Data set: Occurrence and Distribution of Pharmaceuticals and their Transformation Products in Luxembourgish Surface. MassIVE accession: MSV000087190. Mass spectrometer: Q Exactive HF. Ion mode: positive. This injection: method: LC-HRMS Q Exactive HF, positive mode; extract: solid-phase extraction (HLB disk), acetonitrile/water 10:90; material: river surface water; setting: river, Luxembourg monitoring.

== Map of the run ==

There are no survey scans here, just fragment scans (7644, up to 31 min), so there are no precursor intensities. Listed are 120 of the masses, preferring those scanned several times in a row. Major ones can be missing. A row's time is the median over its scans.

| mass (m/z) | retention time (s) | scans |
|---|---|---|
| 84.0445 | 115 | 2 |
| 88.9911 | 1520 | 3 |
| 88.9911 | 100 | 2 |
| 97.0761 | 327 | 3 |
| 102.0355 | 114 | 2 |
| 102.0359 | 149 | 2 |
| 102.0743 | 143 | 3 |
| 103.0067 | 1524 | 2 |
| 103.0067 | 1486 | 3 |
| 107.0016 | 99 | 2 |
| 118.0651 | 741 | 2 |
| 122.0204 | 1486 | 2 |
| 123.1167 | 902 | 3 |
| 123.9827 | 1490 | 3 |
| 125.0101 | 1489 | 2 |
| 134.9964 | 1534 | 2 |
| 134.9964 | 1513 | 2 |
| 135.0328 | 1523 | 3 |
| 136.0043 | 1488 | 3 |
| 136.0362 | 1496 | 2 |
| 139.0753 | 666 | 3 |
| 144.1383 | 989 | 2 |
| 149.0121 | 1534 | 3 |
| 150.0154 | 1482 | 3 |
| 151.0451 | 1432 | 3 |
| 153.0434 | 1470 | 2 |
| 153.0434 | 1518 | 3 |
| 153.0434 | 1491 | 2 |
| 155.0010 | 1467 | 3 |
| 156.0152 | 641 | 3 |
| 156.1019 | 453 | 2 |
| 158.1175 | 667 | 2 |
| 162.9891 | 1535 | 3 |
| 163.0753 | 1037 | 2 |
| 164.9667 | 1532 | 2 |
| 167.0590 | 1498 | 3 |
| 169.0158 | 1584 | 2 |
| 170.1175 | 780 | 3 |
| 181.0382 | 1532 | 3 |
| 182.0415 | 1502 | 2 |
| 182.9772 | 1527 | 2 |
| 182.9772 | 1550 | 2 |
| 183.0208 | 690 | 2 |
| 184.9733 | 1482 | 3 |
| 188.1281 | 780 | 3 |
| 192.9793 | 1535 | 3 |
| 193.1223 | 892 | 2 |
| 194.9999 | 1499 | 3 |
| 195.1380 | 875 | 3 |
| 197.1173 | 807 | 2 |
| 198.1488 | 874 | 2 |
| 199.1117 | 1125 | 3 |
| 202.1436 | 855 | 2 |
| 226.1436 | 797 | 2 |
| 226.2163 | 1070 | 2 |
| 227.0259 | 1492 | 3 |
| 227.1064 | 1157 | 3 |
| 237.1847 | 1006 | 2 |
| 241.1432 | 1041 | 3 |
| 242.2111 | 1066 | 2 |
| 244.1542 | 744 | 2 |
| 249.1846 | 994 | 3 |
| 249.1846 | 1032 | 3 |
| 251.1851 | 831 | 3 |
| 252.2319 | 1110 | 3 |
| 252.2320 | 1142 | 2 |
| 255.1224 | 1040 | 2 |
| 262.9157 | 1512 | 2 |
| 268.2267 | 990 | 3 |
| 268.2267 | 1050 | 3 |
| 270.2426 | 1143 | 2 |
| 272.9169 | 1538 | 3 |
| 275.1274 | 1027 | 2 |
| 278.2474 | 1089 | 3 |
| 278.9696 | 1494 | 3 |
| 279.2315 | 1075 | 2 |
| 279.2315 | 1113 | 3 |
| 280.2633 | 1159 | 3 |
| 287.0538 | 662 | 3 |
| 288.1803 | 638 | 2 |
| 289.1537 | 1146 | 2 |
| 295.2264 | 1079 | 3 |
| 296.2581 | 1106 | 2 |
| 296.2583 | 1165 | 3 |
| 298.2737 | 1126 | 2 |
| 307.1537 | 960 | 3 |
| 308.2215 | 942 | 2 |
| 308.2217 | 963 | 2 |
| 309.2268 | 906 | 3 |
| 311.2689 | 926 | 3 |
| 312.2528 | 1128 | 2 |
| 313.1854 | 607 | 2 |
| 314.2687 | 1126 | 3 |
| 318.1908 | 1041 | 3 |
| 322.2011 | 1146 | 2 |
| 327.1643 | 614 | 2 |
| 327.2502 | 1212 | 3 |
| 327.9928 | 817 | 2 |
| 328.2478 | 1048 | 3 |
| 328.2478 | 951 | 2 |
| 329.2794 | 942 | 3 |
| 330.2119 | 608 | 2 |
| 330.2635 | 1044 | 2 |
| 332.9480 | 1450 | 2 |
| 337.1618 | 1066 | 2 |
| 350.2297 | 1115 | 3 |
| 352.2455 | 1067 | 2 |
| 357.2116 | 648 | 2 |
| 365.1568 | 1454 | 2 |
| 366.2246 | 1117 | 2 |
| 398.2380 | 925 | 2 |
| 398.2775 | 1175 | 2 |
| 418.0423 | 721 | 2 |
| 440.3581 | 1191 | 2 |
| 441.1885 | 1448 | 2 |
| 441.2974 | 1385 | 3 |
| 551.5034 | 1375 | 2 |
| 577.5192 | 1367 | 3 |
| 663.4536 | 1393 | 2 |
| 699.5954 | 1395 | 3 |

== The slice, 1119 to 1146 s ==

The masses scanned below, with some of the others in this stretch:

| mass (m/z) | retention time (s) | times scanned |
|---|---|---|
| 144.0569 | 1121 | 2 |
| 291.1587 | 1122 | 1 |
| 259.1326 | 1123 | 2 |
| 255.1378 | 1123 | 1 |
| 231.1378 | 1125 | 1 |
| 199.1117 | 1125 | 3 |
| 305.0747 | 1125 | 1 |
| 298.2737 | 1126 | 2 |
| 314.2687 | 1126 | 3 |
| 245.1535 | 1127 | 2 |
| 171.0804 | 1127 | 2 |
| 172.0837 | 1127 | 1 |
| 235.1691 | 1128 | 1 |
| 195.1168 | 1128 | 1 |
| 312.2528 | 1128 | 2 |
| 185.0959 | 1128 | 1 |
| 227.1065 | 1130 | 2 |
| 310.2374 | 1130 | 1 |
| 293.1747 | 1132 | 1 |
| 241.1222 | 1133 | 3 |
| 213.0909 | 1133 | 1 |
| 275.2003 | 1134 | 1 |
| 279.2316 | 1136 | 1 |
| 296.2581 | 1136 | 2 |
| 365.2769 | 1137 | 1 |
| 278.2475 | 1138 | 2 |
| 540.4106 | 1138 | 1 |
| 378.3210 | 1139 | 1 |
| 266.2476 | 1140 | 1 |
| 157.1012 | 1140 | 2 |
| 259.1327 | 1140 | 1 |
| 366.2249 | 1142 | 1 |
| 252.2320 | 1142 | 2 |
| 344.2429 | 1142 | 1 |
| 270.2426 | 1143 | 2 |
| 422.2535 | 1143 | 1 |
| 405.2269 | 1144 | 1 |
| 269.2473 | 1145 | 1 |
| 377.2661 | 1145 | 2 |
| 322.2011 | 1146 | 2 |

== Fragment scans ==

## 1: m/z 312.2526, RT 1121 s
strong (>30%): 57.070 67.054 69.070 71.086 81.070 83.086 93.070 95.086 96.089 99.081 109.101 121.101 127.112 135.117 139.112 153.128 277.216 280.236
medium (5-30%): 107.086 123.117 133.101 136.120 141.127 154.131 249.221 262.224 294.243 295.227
Composition C18H34NO3+; not identified further. Confidence 1.00.
Peak assignments:
- 295.227 = C18H31O3+ (loss of NH3)
- 294.243 = C18H32NO2+ (loss of H2O)
- 277.216 = C18H29O2+ (loss of H2O + NH3)
- 249.221 = C17H29O+ (loss of CH5NO2)
- 153.128 = C10H17O+
- 141.127 = C9H17O+
- 139.112 = C9H15O+
- 135.117 = C10H15+
- 133.101 = C10H13+
- 127.112 = C8H15O+
- 123.117 = C9H15+
- 121.101 = C9H13+
- 109.101 = C8H13+
- 107.086 = C8H11+
- 99.081 = C6H11O+
- 95.086 = C7H11+
- 93.070 = C7H9+
- 83.086 = C6H11+
- 81.070 = C6H9+
- 71.086 = C5H11+
- 69.070 = C5H9+
- 67.054 = C5H7+
- 57.070 = C4H9+

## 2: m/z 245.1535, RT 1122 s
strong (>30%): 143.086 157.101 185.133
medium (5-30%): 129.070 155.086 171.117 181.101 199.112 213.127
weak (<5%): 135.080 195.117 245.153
Composition C16H21O2+; not identified further. Confidence 0.99.
Peak assignments:
- 245.153 = C16H21O2+ precursor
- 213.127 = C15H17O+ (loss of CH4O)
- 199.112 = C14H15O+ (loss of C2H6O)
- 185.133 = C14H17+ (loss of C2H4O2)
- 181.101 = C14H13+
- 171.117 = C13H15+ (loss of C3H6O2)
- 157.101 = C12H13+ (loss of C4H8O2)
- 155.086 = C12H11+ (loss of C4H10O2)
- 143.086 = C11H11+
- 129.070 = C10H9+

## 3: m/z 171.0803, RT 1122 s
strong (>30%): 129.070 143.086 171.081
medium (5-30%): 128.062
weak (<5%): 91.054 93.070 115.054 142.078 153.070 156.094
Composition C12H11O+; not identified further. Confidence 1.00.
Peak assignments:
- 171.081 = C12H11O+ precursor
- 143.086 = C11H11+ (loss of CO)
- 129.070 = C10H9+ (loss of C2H2O)
- 91.054 = C7H7+ (loss of C5H4O)

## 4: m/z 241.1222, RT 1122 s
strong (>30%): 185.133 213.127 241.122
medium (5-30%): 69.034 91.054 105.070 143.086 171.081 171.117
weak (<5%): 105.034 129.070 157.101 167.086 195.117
Composition C16H17O2+; not identified further. Confidence 1.00.
Peak assignments:
- 241.122 = C16H17O2+ precursor
- 213.127 = C15H17O+ (loss of CO)
- 195.117 = C15H15+ (loss of CH2O2)
- 185.133 = C14H17+ (loss of C2O2)
- 171.117 = C13H15+ (loss of C3H2O2)
- 171.081 = C12H11O+ (loss of C4H6O)
- 143.086 = C11H11+ (loss of C5H6O2)
- 129.070 = C10H9+
- 105.070 = C8H9+
- 91.054 = C7H7+
- 69.034 = C4H5O+

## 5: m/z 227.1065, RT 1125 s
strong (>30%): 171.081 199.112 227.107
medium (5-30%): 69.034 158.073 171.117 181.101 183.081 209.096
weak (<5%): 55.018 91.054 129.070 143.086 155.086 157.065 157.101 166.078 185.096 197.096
Composition C15H15O2+; not identified further. Confidence 1.00.
Peak assignments:
- 227.107 = C15H15O2+ precursor
- 209.096 = C15H13O+ (loss of H2O)
- 199.112 = C14H15O+ (loss of CO)
- 197.096 = C14H13O+ (loss of CH2O)
- 185.096 = C13H13O+ (loss of C2H2O)
- 183.081 = C13H11O+ (loss of C2H4O)
- 181.101 = C14H13+ (loss of CH2O2)
- 171.117 = C13H15+ (loss of C2O2)
- 171.081 = C12H11O+ (loss of C3H4O)
- 157.065 = C11H9O+ (loss of C4H6O)
- 143.086 = C11H11+ (loss of C4H4O2)
- 91.054 = C7H7+
- 69.034 = C4H5O+

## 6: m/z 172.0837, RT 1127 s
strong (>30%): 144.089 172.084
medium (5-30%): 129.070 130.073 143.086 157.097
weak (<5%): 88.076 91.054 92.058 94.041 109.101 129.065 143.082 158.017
Composition C12H11O+; not identified further. The selected precursor is its M+1 isotope peak.

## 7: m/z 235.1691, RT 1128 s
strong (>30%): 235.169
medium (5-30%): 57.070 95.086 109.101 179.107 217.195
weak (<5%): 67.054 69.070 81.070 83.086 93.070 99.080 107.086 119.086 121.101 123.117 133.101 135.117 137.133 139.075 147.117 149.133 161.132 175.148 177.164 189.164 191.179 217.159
Ion C15H23O2+, likely [M+H]+ of C15H22O2; structure open. Confidence 0.96.
Candidates for C15H22O2 [M+H]+, with the chance of each:
- 3,5-Ditert-butyl-4-hydroxybenzaldehyde, CC(C)(C)c1cc(C=O)cc(C(C)(C)C)c1O: 0.22
- 3,5-Di-tert-butylsalicylaldehyde, CC(C)(C)c1cc(C=O)c(O)c(C(C)(C)C)c1: 0.13
- 3,5-Di-tert-butylbenzoic acid, CC(C)(C)c1cc(C(=O)O)cc(C(C)(C)C)c1: 0.04
- something else: 0.61
Peak assignments:
- 235.169 = C15H23O2+ precursor
- 217.159 = C15H21O+ (loss of H2O)
- 191.179 = C14H23+ (loss of CO2)
- 189.164 = C14H21+ (loss of CH2O2)
- 179.107 = C11H15O2+ (loss of C4H8)
- 177.164 = C13H21+ (loss of C2H2O2)
- 175.148 = C13H19+ (loss of C2H4O2)
- 161.132 = C12H17+ (loss of C3H6O2)
- 149.133 = C11H17+ (loss of C4H6O2)
- 147.117 = C11H15+ (loss of C4H8O2)
- 139.075 = C8H11O2+ (loss of C7H12)
- 137.133 = C10H17+ (loss of C5H6O2)
- 135.117 = C10H15+
- 133.101 = C10H13+
- 123.117 = C9H15+
- 121.101 = C9H13+
- 119.086 = C9H11+
- 109.101 = C8H13+
- 107.086 = C8H11+
- 99.080 = C6H11O+
- 95.086 = C7H11+
- 93.070 = C7H9+
- 83.086 = C6H11+
- 81.070 = C6H9+
- 69.070 = C5H9+
- 67.054 = C5H7+
- 57.070 = C4H9+

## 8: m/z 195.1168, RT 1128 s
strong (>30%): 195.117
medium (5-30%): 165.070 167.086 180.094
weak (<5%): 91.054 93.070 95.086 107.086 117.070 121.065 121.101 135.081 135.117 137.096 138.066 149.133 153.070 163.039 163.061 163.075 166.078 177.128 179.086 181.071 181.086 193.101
Composition C15H15+; not identified further. Confidence 0.95.
Peak assignments:
- 195.117 = C15H15+ precursor
- 180.094 = C14H12+•
- 179.086 = C14H11+ (loss of CH4)
- 167.086 = C13H11+ (loss of C2H4)
- 166.078 = C13H10+•
- 165.070 = C13H9+ (loss of C2H6)
- 153.070 = C12H9+ (loss of C3H6)
- 117.070 = C9H9+ (loss of C6H6)
- 107.086 = C8H11+ (loss of C7H4)
- 95.086 = C7H11+
- 93.070 = C7H9+
- 91.054 = C7H7+

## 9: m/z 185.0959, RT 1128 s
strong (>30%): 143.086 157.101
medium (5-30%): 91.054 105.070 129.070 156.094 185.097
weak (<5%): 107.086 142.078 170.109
Composition C13H13O+; not identified further. Confidence 0.99.
Peak assignments:
- 185.097 = C13H13O+ precursor
- 157.101 = C12H13+ (loss of CO)
- 143.086 = C11H11+ (loss of C2H2O)
- 129.070 = C10H9+ (loss of C3H4O)
- 105.070 = C8H9+ (loss of C5H4O)
- 91.054 = C7H7+ (loss of C6H6O)

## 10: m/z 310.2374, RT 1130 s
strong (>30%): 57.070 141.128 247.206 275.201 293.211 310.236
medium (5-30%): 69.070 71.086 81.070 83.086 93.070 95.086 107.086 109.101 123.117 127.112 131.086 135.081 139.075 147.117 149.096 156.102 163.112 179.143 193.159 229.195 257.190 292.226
Composition C18H32NO3+; not identified further. Confidence 0.96.
Peak assignments:
- 310.236 = C18H32NO3+ precursor
- 293.211 = C18H29O3+ (loss of NH3)
- 292.226 = C18H30NO2+ (loss of H2O)
- 275.201 = C18H27O2+ (loss of H2O + NH3)
- 257.190 = C18H25O+ (loss of 2 H2O + NH3)
- 247.206 = C17H27O+ (loss of CH5NO2)
- 229.195 = C17H25+
- 193.159 = C13H21O+
- 179.143 = C12H19O+
- 163.112 = C11H15O+
- 156.102 = C8H14NO2+
- 149.096 = C10H13O+
- 147.117 = C11H15+
- 141.128 = C9H17O+
- 139.075 = C8H11O2+
- 135.081 = C9H11O+
- 131.086 = C10H11+
- 127.112 = C8H15O+
- 123.117 = C9H15+
- 109.101 = C8H13+
- 107.086 = C8H11+
- 95.086 = C7H11+
- 93.070 = C7H9+
- 83.086 = C6H11+
- 81.070 = C6H9+
- 71.086 = C5H11+
- 69.070 = C5H9+
- 57.070 = C4H9+

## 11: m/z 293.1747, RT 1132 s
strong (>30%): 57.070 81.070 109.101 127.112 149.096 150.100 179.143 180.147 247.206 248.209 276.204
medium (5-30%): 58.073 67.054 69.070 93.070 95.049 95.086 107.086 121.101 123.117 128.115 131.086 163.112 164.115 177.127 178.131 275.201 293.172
Best ion formula, uncertain: C17H25O4+. A better scan would help confirm this. Confidence 0.86.
Peak assignments:
- 293.172 = C17H25O4+ precursor
- 179.143 = C12H19O+
- 177.127 = C12H17O+
- 163.112 = C11H15O+
- 149.096 = C10H13O+
- 131.086 = C10H11+
- 127.112 = C8H15O+
- 123.117 = C9H15+
- 121.101 = C9H13+
- 109.101 = C8H13+
- 107.086 = C8H11+
- 95.086 = C7H11+
- 95.049 = C6H7O+
- 93.070 = C7H9+
- 81.070 = C6H9+
- 69.070 = C5H9+
- 67.054 = C5H7+
- 57.070 = C4H9+

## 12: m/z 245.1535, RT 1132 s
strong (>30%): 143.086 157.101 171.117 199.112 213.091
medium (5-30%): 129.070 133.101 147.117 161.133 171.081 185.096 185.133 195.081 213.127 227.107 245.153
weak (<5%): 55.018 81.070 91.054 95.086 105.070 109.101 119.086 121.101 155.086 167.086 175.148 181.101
Composition C16H21O2+; not identified further. Confidence 1.00.
Peak assignments:
- 245.153 = C16H21O2+ precursor
- 213.127 = C15H17O+ (loss of CH4O)
- 199.112 = C14H15O+ (loss of C2H6O)
- 185.133 = C14H17+ (loss of C2H4O2)
- 185.096 = C13H13O+ (loss of C3H8O)
- 175.148 = C13H19+ (loss of C3H2O2)
- 171.117 = C13H15+ (loss of C3H6O2)
- 171.081 = C12H11O+ (loss of C4H10O)
- 167.086 = C13H11+
- 161.133 = C12H17+ (loss of C4H4O2)
- 157.101 = C12H13+ (loss of C4H8O2)
- 147.117 = C11H15+ (loss of C5H6O2)
- 143.086 = C11H11+
- 133.101 = C10H13+
- 129.070 = C10H9+
- 119.086 = C9H11+
- 95.086 = C7H11+

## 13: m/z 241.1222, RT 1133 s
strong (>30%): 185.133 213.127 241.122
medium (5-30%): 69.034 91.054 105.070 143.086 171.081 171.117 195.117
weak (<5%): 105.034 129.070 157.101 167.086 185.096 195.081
Composition C16H17O2+; not identified further. Confidence 1.00.
Peak assignments:
- 241.122 = C16H17O2+ precursor
- 213.127 = C15H17O+ (loss of CO)
- 195.117 = C15H15+ (loss of CH2O2)
- 185.133 = C14H17+ (loss of C2O2)
- 171.117 = C13H15+ (loss of C3H2O2)
- 171.081 = C12H11O+ (loss of C4H6O)
- 167.086 = C13H11+ (loss of C3H6O2)
- 143.086 = C11H11+ (loss of C5H6O2)
- 129.070 = C10H9+
- 105.070 = C8H9+
- 91.054 = C7H7+
- 69.034 = C4H5O+

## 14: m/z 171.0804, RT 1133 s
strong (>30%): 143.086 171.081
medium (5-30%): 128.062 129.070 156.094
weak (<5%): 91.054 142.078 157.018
Composition C12H11O+; not identified further. Confidence 1.00.
Peak assignments:
- 171.081 = C12H11O+ precursor
- 143.086 = C11H11+ (loss of CO)
- 129.070 = C10H9+ (loss of C2H2O)
- 91.054 = C7H7+ (loss of C5H4O)

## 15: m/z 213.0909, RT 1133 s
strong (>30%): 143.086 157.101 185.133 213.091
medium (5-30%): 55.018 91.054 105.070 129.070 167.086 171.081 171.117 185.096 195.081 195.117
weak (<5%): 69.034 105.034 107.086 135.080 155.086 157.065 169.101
Composition C14H13O2+; not identified further. Confidence 1.00.
Peak assignments:
- 213.091 = C14H13O2+ precursor
- 195.081 = C14H11O+ (loss of H2O)
- 185.096 = C13H13O+ (loss of CO)
- 171.081 = C12H11O+ (loss of C2H2O)
- 167.086 = C13H11+ (loss of CH2O2)
- 157.101 = C12H13+ (loss of C2O2)
- 143.086 = C11H11+ (loss of C3H2O2)
- 129.070 = C10H9+ (loss of C4H4O2)
- 105.070 = C8H9+
- 105.034 = C7H5O+
- 91.054 = C7H7+
- 55.018 = C3H3O+

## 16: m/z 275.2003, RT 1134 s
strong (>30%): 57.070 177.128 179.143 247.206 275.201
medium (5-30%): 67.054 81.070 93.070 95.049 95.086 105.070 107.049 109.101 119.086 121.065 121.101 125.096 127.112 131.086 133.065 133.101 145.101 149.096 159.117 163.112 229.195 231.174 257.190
Composition C18H27O2+; not identified further. Confidence 1.00.
Peak assignments:
- 275.201 = C18H27O2+ precursor
- 257.190 = C18H25O+ (loss of H2O)
- 247.206 = C17H27O+ (loss of CO)
- 231.174 = C16H23O+ (loss of C2H4O)
- 229.195 = C17H25+ (loss of CH2O2)
- 179.143 = C12H19O+ (loss of C6H8O)
- 177.128 = C12H17O+ (loss of C6H10O)
- 163.112 = C11H15O+
- 159.117 = C12H15+
- 149.096 = C10H13O+
- 145.101 = C11H13+
- 133.101 = C10H13+
- 133.065 = C9H9O+
- 131.086 = C10H11+
- 127.112 = C8H15O+
- 125.096 = C8H13O+
- 121.101 = C9H13+
- 121.065 = C8H9O+
- 119.086 = C9H11+
- 109.101 = C8H13+
- 107.049 = C7H7O+
- 105.070 = C8H9+
- 95.086 = C7H11+
- 95.049 = C6H7O+
- 93.070 = C7H9+
- 81.070 = C6H9+
- 67.054 = C5H7+
- 57.070 = C4H9+

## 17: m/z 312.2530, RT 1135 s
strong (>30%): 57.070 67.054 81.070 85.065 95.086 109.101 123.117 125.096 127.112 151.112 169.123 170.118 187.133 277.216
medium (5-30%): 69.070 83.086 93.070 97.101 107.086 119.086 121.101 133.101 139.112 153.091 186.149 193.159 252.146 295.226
Composition C18H34NO3+; not identified further. Confidence 1.00.
Peak assignments:
- 295.226 = C18H31O3+ (loss of NH3)
- 277.216 = C18H29O2+ (loss of H2O + NH3)
- 193.159 = C13H21O+
- 187.133 = C10H19O3+
- 186.149 = C10H20NO2+
- 170.118 = C9H16NO2+
- 169.123 = C10H17O2+
- 153.091 = C9H13O2+
- 151.112 = C10H15O+
- 139.112 = C9H15O+
- 133.101 = C10H13+
- 127.112 = C8H15O+
- 125.096 = C8H13O+
- 123.117 = C9H15+
- 121.101 = C9H13+
- 119.086 = C9H11+
- 109.101 = C8H13+
- 107.086 = C8H11+
- 97.101 = C7H13+
- 95.086 = C7H11+
- 93.070 = C7H9+
- 85.065 = C5H9O+
- 83.086 = C6H11+
- 81.070 = C6H9+
- 69.070 = C5H9+
- 67.054 = C5H7+
- 57.070 = C4H9+

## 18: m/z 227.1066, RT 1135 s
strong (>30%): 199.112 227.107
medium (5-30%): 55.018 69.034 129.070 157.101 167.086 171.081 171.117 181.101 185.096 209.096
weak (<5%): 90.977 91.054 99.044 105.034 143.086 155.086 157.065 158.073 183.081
Composition C15H15O2+; not identified further. Confidence 1.00.
Peak assignments:
- 227.107 = C15H15O2+ precursor
- 209.096 = C15H13O+ (loss of H2O)
- 199.112 = C14H15O+ (loss of CO)
- 185.096 = C13H13O+ (loss of C2H2O)
- 181.101 = C14H13+ (loss of CH2O2)
- 171.117 = C13H15+ (loss of C2O2)
- 171.081 = C12H11O+ (loss of C3H4O)
- 167.086 = C13H11+ (loss of C2H4O2)
- 157.101 = C12H13+ (loss of C3H2O2)
- 143.086 = C11H11+ (loss of C4H4O2)
- 129.070 = C10H9+ (loss of C5H6O2)
- 69.034 = C4H5O+
- 55.018 = C3H3O+

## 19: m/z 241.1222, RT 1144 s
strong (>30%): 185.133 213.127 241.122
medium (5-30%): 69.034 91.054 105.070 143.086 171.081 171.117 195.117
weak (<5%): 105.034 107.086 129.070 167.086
Composition C16H17O2+; not identified further. Confidence 1.00.
Peak assignments:
- 241.122 = C16H17O2+ precursor
- 213.127 = C15H17O+ (loss of CO)
- 195.117 = C15H15+ (loss of CH2O2)
- 185.133 = C14H17+ (loss of C2O2)
- 171.117 = C13H15+ (loss of C3H2O2)
- 171.081 = C12H11O+ (loss of C4H6O)
- 143.086 = C11H11+ (loss of C5H6O2)
- 105.070 = C8H9+
- 91.054 = C7H7+
- 69.034 = C4H5O+

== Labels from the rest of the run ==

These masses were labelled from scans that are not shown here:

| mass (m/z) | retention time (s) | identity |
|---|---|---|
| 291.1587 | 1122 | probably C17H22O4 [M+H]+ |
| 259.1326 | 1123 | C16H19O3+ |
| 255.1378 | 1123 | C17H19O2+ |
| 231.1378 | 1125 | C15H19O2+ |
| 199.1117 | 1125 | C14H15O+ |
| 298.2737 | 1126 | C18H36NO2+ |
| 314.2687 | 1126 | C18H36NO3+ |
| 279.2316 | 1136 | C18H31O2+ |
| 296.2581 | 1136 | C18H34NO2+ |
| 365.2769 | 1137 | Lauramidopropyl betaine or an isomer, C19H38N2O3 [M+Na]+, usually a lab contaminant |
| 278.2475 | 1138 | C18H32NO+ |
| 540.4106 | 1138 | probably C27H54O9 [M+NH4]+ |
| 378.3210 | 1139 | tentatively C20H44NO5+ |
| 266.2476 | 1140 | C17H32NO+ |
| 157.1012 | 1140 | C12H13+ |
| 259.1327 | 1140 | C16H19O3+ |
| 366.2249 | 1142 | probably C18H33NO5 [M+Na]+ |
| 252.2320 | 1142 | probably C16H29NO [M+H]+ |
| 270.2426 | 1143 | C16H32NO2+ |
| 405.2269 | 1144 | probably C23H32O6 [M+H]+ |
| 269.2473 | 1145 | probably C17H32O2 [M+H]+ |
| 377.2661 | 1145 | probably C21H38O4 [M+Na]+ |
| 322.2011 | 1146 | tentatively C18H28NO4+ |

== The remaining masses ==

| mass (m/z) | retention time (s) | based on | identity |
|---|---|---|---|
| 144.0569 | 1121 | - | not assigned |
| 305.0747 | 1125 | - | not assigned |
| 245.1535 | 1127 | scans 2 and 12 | C16H21O2+ |
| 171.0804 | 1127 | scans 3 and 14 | C12H11O+ |
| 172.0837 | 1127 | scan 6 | perhaps an isotope peak of C12H11O+ |
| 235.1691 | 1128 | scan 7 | probably C15H22O2 [M+H]+ |
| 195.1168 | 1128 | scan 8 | C15H15+ |
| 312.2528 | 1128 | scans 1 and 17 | C18H34NO3+ |
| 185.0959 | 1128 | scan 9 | C13H13O+ |
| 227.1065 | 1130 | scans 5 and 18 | C15H15O2+ |
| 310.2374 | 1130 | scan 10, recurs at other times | C18H32NO3+ (perhaps background, or a peak's tail) |
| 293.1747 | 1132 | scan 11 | tentatively C17H25O4+ |
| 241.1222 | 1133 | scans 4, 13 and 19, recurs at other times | C16H17O2+ (perhaps background, or a peak's tail) |
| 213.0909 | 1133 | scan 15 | C14H13O2+ |
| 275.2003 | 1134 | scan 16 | C18H27O2+ |
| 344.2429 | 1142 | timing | probably [M+H]+ of the molecule that gives 366.2249 (C18H33NO5) |
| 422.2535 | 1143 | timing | probably [M+NH4]+ of the molecule that gives 405.2269 (C23H32O6) |

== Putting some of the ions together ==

- At 1142 s, 2 masses probably come from one molecule, C18H33NO5: 366.2249 [M+Na]+ and 344.2429 [M+H]+.
- At 1144 s, 2 masses probably come from one molecule, C23H32O6: 405.2269 [M+H]+ and 422.2535 [M+NH4]+.